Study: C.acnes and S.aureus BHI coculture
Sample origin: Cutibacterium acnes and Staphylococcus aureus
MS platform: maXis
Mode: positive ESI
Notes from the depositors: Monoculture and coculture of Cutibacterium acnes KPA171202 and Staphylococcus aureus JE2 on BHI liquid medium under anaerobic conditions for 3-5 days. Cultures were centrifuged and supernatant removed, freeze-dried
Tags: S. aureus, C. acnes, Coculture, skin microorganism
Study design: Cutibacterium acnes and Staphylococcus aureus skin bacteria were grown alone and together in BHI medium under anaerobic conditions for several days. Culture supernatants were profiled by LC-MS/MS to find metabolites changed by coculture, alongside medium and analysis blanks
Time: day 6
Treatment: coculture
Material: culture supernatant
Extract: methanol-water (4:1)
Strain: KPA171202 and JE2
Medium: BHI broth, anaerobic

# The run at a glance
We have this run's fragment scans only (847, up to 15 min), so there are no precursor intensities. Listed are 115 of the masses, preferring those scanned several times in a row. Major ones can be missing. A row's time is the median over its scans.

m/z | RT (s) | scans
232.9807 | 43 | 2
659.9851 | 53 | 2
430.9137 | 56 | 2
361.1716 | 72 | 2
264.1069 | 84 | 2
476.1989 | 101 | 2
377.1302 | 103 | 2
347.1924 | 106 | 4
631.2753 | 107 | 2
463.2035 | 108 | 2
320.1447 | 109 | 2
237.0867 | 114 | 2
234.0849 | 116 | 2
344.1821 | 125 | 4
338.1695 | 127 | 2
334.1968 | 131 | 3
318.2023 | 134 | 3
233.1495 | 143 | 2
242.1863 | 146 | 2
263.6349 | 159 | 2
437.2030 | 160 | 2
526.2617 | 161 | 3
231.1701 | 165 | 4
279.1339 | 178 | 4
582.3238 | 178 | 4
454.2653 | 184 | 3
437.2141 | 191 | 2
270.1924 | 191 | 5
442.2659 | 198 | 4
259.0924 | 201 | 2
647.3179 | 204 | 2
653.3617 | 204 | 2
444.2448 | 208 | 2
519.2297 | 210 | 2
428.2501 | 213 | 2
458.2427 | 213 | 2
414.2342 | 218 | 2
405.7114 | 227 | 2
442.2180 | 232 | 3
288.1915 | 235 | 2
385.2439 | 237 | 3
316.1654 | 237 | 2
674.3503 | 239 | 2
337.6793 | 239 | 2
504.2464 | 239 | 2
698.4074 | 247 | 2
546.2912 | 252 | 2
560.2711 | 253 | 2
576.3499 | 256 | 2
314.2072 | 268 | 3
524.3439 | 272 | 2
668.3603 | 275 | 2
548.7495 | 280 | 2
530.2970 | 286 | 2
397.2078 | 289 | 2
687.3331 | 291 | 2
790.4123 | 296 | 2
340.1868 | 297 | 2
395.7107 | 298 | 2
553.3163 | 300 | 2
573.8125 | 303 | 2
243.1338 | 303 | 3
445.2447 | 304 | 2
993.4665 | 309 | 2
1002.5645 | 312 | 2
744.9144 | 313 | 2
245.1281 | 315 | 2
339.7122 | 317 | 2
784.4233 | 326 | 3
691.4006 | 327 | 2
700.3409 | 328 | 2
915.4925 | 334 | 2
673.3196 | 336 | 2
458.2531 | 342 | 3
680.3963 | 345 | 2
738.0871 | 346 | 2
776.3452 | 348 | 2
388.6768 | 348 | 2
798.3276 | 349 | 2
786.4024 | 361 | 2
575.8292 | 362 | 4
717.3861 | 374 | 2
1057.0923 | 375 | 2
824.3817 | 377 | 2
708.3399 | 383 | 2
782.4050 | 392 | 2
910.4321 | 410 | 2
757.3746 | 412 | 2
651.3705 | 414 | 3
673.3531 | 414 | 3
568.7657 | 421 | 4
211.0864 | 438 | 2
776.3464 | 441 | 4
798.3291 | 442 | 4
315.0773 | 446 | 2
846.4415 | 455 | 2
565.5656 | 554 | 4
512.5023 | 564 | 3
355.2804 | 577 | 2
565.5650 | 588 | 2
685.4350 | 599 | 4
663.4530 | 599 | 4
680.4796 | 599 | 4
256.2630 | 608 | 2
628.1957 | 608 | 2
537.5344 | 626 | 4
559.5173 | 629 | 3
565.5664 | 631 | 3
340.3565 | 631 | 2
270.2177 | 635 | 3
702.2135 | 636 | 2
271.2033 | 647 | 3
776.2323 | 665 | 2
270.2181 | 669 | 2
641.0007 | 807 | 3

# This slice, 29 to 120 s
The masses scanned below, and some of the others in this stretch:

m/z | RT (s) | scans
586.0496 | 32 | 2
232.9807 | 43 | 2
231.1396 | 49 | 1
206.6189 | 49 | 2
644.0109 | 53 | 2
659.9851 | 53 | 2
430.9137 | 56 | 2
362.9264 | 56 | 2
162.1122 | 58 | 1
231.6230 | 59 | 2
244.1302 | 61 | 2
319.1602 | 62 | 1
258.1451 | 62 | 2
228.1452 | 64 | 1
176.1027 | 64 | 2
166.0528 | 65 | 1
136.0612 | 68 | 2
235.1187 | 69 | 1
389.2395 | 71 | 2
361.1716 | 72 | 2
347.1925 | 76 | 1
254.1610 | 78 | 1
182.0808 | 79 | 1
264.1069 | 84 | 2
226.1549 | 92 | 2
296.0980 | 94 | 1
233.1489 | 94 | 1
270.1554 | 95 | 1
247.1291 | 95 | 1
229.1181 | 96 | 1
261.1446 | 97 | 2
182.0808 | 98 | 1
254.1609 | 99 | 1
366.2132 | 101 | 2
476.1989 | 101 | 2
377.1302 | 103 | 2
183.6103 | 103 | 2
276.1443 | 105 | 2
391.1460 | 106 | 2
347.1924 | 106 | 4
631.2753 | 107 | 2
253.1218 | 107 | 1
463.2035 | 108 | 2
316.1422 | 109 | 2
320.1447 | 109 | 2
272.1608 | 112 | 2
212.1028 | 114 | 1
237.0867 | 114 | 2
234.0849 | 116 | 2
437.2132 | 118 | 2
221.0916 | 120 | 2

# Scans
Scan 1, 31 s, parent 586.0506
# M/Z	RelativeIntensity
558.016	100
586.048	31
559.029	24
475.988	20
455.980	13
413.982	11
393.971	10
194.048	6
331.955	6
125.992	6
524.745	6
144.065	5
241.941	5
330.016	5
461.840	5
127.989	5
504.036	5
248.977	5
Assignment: Neutral losses: C2H4 to 558.016. Fragments with one fitting formula: 144.065 C6H10NO3+.

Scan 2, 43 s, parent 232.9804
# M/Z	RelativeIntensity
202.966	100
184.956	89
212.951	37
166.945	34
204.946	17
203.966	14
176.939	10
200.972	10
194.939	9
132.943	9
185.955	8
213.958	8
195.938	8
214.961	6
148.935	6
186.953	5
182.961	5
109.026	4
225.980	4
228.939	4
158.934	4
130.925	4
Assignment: Reads as inorganic or metal-containing ion.

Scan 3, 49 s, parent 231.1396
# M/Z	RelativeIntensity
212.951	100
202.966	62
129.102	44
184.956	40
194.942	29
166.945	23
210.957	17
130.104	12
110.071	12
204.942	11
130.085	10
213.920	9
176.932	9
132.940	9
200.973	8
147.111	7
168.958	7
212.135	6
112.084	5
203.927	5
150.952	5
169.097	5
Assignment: Fragments with one fitting formula: 110.071 C5H8N3+.

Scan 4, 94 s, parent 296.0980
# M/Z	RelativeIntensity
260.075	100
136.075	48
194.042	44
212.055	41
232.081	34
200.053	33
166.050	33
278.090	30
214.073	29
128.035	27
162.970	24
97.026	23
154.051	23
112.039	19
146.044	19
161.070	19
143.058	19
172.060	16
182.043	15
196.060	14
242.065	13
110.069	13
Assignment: Composition C10H18NO9+; not identified further. This scan alone may not settle the call.
Fragment ions:
- m/z 112.039 C5H6NO2+
- m/z 128.035 C5H6NO3+
- m/z 136.075 C8H10NO+
- m/z 146.044 C5H8NO4+
- m/z 166.050 C8H8NO3+
- m/z 172.060 C7H10NO4+
- m/z 196.060 C9H10NO4+
- m/z 212.055 C9H10NO5+
- m/z 232.081 C9H14NO6+ loss of CH2O2 + H2O
- m/z 242.065 C10H12NO6+ loss of 3 H2O
- m/z 260.075 C10H14NO7+ loss of 2 H2O

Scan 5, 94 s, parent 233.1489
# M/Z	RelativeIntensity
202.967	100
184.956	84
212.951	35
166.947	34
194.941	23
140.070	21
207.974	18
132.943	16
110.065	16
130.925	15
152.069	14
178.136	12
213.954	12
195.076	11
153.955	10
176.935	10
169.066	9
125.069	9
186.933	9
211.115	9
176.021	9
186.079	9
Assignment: Not annotated.

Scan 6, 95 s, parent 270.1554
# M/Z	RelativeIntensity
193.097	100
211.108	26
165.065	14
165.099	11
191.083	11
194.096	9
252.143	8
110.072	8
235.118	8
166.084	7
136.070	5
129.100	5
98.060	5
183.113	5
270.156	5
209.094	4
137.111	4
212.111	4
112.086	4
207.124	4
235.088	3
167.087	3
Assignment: C11H20N5O3+; most likely C11H19N5O3 as [M+H]+. No structure assigned.
Fragment ions:
- m/z 98.060 C5H8NO+
- m/z 165.065 C8H9N2O2+
- m/z 193.097 C10H13N2O2+ loss of CH7N3O
- m/z 235.118 C11H15N4O2+ loss of H2O + NH3
- m/z 270.156 C11H20N5O3+ precursor

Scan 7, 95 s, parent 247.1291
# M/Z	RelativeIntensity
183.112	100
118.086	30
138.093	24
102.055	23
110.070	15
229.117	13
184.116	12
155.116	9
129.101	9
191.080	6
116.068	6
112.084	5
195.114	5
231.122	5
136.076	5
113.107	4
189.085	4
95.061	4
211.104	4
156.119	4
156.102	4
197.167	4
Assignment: Tentatively H-glu-val-oh, CC(C)C(NC(=O)C(N)CCC(=O)O)C(=O)O or a related isomer (C10H18N2O5, [M+H]+). Likely class: Carboxylic acids and derivatives.
Fragment ions:
- m/z 102.055 C4H8NO2+
- m/z 113.107 C6H13N2+
- m/z 118.086 C5H12NO2+
- m/z 129.101 C6H13N2O+
- m/z 155.116 C8H15N2O+ loss of C2H4O4
- m/z 183.112 C9H15N2O2+ loss of CH2O2 + H2O
- m/z 189.085 C7H13N2O4+ loss of C3H6O
- m/z 229.117 C10H17N2O4+ loss of H2O

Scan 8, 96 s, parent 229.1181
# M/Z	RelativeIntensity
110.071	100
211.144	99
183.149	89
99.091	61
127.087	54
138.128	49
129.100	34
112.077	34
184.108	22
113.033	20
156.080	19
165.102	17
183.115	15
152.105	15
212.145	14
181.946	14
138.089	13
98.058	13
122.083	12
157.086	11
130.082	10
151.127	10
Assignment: Composition C10H17N2O4+; not identified further. Another ion of the same compound would help confirm this.

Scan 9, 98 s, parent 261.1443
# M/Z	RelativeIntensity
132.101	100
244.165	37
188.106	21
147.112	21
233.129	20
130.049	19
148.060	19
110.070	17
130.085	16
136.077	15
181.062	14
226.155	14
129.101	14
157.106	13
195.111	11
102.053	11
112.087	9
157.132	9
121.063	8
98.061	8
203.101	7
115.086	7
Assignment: Best ion formula, uncertain: C11H21N2O5+. Likely class: Carboxylic acids and derivatives.
Fragment ions:
- m/z 98.061 C5H8NO+
- m/z 115.086 C5H11N2O+
- m/z 121.063 C8H9O+
- m/z 129.101 C6H13N2O+
- m/z 130.049 C5H8NO3+
- m/z 130.085 C6H12NO2+
- m/z 132.101 C6H14NO2+
- m/z 147.112 C6H15N2O2+
- m/z 148.060 C5H10NO4+
- m/z 157.132 C8H17N2O+
- m/z 195.111 C10H15N2O2+
- m/z 203.101 C8H15N2O4+ loss of C3H6O
Ranked candidates for C11H20N2O5 [M+H]+:
- 2-[[(4S)-4-amino-4-carboxybutanoyl]amino]hexanoic acid, CCCCC(NC(=O)CCC(N)C(=O)O)C(=O)O, p=5%
- Glu-Leu, CC(C)CC(NC(=O)C(N)CCC(=O)O)C(=O)O, p=4%
- gamma-Glu-Ile, CCC(C)C(NC(=O)CCC(N)C(=O)O)C(=O)O, p=4%
- other, p=87%

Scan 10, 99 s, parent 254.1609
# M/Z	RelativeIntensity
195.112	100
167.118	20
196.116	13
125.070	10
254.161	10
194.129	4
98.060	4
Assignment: Tentatively Verpacamide A, NC(N)=NCCCC1NC(=O)C2CCCN2C1=O or a related isomer (C11H19N5O2, [M+H]+). Likely class: Carboxylic acids and derivatives.
Fragment ions:
- m/z 125.070 C6H9N2O+
- m/z 167.118 C9H15N2O+ loss of C2H5N3O
- m/z 194.129 C10H16N3O+ loss of CH4N2O
- m/z 195.112 C10H15N2O2+ loss of CH5N3
- m/z 254.161 C11H20N5O2+ precursor

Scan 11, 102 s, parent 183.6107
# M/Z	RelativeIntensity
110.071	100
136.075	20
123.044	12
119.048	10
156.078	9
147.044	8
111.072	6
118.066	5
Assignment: No annotation.

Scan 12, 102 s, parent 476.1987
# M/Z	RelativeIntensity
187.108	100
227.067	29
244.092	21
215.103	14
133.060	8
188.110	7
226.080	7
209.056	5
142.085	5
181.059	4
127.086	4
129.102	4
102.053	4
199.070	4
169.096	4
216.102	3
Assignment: Composition C18H30N5O10+; not identified further.

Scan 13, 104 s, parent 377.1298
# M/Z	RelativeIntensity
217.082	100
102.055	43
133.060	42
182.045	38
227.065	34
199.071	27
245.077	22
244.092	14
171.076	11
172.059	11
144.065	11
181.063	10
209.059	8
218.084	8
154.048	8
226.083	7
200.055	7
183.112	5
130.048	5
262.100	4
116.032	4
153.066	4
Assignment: Tentatively Asp-Glu-Asn, NC(=O)CC(NC(=O)C(CCC(=O)O)NC(=O)C(N)CC(=O)O)C(=O)O or a related isomer (C13H20N4O9, [M+H]+).
Fragment ions:
- m/z 102.055 C4H8NO2+
- m/z 133.060 C4H9N2O3+
- m/z 144.065 C6H10NO3+
- m/z 154.048 C7H8NO3+
- m/z 171.076 C7H11N2O3+
- m/z 172.059 C7H10NO4+
- m/z 182.045 C8H8NO4+
- m/z 183.112 C9H15N2O2+
- m/z 199.071 C8H11N2O4+
- m/z 200.055 C8H10NO5+
- m/z 217.082 C8H13N2O5+
- m/z 227.065 C9H11N2O5+
- m/z 244.092 C9H14N3O5+
- m/z 245.077 C9H13N2O6+

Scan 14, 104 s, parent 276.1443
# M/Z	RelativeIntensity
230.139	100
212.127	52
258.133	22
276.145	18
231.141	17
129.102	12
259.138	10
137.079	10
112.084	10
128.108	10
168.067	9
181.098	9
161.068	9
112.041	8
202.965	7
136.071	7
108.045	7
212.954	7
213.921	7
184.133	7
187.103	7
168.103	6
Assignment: Best ion formula, uncertain: C12H22NO6+. This scan alone may not settle the call.

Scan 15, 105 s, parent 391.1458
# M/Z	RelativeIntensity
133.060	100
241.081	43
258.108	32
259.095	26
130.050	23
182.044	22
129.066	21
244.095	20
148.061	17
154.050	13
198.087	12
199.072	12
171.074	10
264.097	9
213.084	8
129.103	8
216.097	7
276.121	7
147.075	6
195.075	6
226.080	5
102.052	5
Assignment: Tentatively Glu-Glu-Asn, NC(=O)CC(NC(=O)C(CCC(=O)O)NC(=O)C(N)CCC(=O)O)C(=O)O or a related isomer (C14H22N4O9, [M+H]+).
Fragment ions:
- m/z 129.066 C5H9N2O2+
- m/z 130.050 C5H8NO3+
- m/z 133.060 C4H9N2O3+
- m/z 147.075 C5H11N2O3+
- m/z 182.044 C8H8NO4+
- m/z 195.075 C9H11N2O3+
- m/z 198.087 C8H12N3O3+
- m/z 216.097 C8H14N3O4+
- m/z 241.081 C10H13N2O5+
- m/z 244.095 C12H12N4O2+•
- m/z 259.095 C13H13N3O3+•
- m/z 264.097 C12H14N3O4+

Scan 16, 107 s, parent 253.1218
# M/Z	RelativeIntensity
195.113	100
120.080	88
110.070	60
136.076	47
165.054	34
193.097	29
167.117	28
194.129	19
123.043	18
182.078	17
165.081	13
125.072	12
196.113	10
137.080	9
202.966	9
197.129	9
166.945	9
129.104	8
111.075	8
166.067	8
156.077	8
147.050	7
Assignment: Fragments with one fitting formula: 120.080 C8H10N+, 110.070 C5H8N3+.

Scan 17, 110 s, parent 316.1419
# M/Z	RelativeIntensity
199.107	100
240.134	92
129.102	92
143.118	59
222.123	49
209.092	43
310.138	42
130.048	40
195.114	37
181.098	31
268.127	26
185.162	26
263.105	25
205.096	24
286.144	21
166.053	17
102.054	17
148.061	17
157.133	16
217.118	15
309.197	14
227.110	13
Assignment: Fragments with one fitting formula: 157.133 C8H17N2O+, 143.118 C7H15N2O+, 102.054 C4H8NO2+.

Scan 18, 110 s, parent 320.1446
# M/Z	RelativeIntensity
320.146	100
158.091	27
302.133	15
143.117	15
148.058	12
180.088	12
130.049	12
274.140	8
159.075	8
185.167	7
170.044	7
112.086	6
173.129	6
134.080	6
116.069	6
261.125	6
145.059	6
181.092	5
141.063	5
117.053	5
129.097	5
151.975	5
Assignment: Neutral losses: H2O to 302.133, C6H10O5 to 158.091. Tentative formulas, best first: C12H22N3O7+, score 0.74. If right, neutral C12H21N3O7, [M+H]+. Under C12H22N3O7+: peaks explained: 302.133 C12H20N3O6+, 170.044 C7H8NO4+, 158.091 C6H12N3O2+, 143.117 C7H15N2O+, 134.080 C5H12NO3+, 130.049 C5H8NO3+, 112.086 C5H10N3+.

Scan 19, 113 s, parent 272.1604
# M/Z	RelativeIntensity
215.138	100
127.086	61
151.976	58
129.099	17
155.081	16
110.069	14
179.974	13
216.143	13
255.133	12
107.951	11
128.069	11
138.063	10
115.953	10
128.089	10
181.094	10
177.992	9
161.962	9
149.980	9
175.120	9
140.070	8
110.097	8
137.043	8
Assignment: C12H22N3O4+; most likely C12H21N3O4 as [M+H]+. No structure assigned. This scan alone may not settle the call.
Fragment ions:
- m/z 110.097 C7H12N+
- m/z 127.086 C6H11N2O+
- m/z 140.070 C7H10NO2+
- m/z 155.081 C7H11N2O2+
- m/z 215.138 C10H19N2O3+ loss of C2H3NO
- m/z 255.133 C12H19N2O4+ loss of NH3
Ranked candidates for C12H21N3O4 [M+H]+:
- Gly-Pro-Val, CC(C)C(NC(=O)C1CCCN1C(=O)CN)C(=O)O, p=14%
- other, p=86%

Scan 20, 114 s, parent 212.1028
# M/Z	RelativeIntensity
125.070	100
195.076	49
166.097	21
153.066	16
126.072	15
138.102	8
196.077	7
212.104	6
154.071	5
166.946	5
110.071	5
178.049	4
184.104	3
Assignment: C9H14N3O3+; most likely C9H13N3O3 as [M+H]+. No structure assigned. Likely class: Carboxylic acids and derivatives. This scan alone may not settle the call.
Fragment ions:
- m/z 110.071 C5H8N3+
- m/z 125.070 C6H9N2O+ loss of C3H5NO2
- m/z 138.102 C7H12N3+ loss of C2H2O3
- m/z 166.097 C8H12N3O+ loss of CH2O2
- m/z 195.076 C9H11N2O3+ loss of NH3
- m/z 212.104 C9H14N3O3+ precursor

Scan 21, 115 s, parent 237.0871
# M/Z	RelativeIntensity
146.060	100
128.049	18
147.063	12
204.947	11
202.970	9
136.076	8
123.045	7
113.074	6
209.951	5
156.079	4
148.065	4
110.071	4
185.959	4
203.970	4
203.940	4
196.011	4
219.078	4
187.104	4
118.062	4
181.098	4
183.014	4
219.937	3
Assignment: C11H13N2O4+; most likely C11H12N2O4 as [M+H]+. No structure assigned.
Fragment ions:
- m/z 128.049 C9H6N+
- m/z 136.076 C8H10NO+
- m/z 146.060 C9H8NO+ loss of C2H5NO3
Ranked candidates for C11H12N2O4 [M+H]+:
- Formylkynurenine, NC(CC(=O)c1ccccc1NC=O)C(=O)O, p=26%
- 3-(3-hydroxy-2-oxo-2,3-dihydro-1H-indol-3-yl)-alanine, NC(CC1(O)C(=O)Nc2ccccc21)C(=O)O, p=7%
- other, p=67%

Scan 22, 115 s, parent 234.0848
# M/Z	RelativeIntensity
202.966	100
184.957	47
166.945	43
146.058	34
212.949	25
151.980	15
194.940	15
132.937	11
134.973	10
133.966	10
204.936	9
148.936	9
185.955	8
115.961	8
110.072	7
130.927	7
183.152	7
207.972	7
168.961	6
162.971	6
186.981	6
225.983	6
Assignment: Comes out with scan 20, and together they fit one molecule, C9H13N3O3, as [M+H]+ there and [M+Na]+ here. Without that clue: Reads as inorganic or metal-containing ion.

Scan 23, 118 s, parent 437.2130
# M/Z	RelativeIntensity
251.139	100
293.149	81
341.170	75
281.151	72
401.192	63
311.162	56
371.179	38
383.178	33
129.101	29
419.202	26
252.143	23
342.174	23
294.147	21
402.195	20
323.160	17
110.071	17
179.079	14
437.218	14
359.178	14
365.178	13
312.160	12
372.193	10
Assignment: Neutral losses: H2O to 419.202. Fragments with one fitting formula: 129.101 C6H13N2O+.

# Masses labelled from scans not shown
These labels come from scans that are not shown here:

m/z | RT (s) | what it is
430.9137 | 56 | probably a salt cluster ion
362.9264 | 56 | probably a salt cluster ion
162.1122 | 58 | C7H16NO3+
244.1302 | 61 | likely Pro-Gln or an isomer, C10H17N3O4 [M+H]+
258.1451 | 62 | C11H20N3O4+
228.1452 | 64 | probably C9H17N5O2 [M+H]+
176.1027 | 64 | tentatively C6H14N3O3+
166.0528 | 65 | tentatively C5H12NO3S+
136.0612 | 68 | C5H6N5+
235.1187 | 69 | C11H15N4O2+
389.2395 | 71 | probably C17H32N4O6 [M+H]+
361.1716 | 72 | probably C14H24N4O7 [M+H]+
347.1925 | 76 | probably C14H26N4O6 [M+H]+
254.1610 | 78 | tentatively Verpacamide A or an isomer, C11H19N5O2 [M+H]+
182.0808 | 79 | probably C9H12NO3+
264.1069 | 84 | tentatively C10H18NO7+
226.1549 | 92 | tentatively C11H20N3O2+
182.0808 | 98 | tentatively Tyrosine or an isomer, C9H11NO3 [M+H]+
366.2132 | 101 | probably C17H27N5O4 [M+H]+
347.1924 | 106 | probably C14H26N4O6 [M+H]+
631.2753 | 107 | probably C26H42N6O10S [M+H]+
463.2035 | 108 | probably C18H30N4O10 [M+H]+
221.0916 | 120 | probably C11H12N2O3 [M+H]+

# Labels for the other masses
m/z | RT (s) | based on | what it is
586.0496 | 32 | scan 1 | unknown
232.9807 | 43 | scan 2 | probably an inorganic or metal-containing ion
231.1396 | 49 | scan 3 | unknown
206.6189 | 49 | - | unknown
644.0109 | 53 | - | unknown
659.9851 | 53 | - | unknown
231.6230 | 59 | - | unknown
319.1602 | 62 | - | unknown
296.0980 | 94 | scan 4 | probably C10H18NO9+
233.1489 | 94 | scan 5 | unknown
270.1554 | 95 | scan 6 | probably C11H19N5O3 [M+H]+
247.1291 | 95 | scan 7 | tentatively H-glu-val-oh or an isomer, C10H18N2O5 [M+H]+
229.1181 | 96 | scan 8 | probably C10H17N2O4+
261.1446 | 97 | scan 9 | tentatively C11H21N2O5+
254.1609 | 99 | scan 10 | tentatively Verpacamide A or an isomer, C11H19N5O2 [M+H]+
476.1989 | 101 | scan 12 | probably C18H30N5O10+
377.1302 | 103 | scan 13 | tentatively Asp-Glu-Asn or an isomer, C13H20N4O9 [M+H]+
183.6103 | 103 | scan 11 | unknown
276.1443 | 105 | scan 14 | tentatively C12H22NO6+
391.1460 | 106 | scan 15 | tentatively Glu-Glu-Asn or an isomer, C14H22N4O9 [M+H]+
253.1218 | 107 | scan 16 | unknown
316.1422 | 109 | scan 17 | unknown
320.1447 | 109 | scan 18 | unknown
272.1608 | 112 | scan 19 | probably C12H21N3O4 [M+H]+
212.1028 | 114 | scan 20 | probably C9H13N3O3 [M+H]+
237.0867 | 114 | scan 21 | probably C11H12N2O4 [M+H]+
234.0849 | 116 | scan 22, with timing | probably [M+Na]+ of the molecule that gives 212.1028 (C9H13N3O3)
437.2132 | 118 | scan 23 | unknown

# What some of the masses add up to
- At 114 s, 2 masses probably come from one molecule, C9H13N3O3: 212.1028 [M+H]+ and 234.0849 [M+Na]+.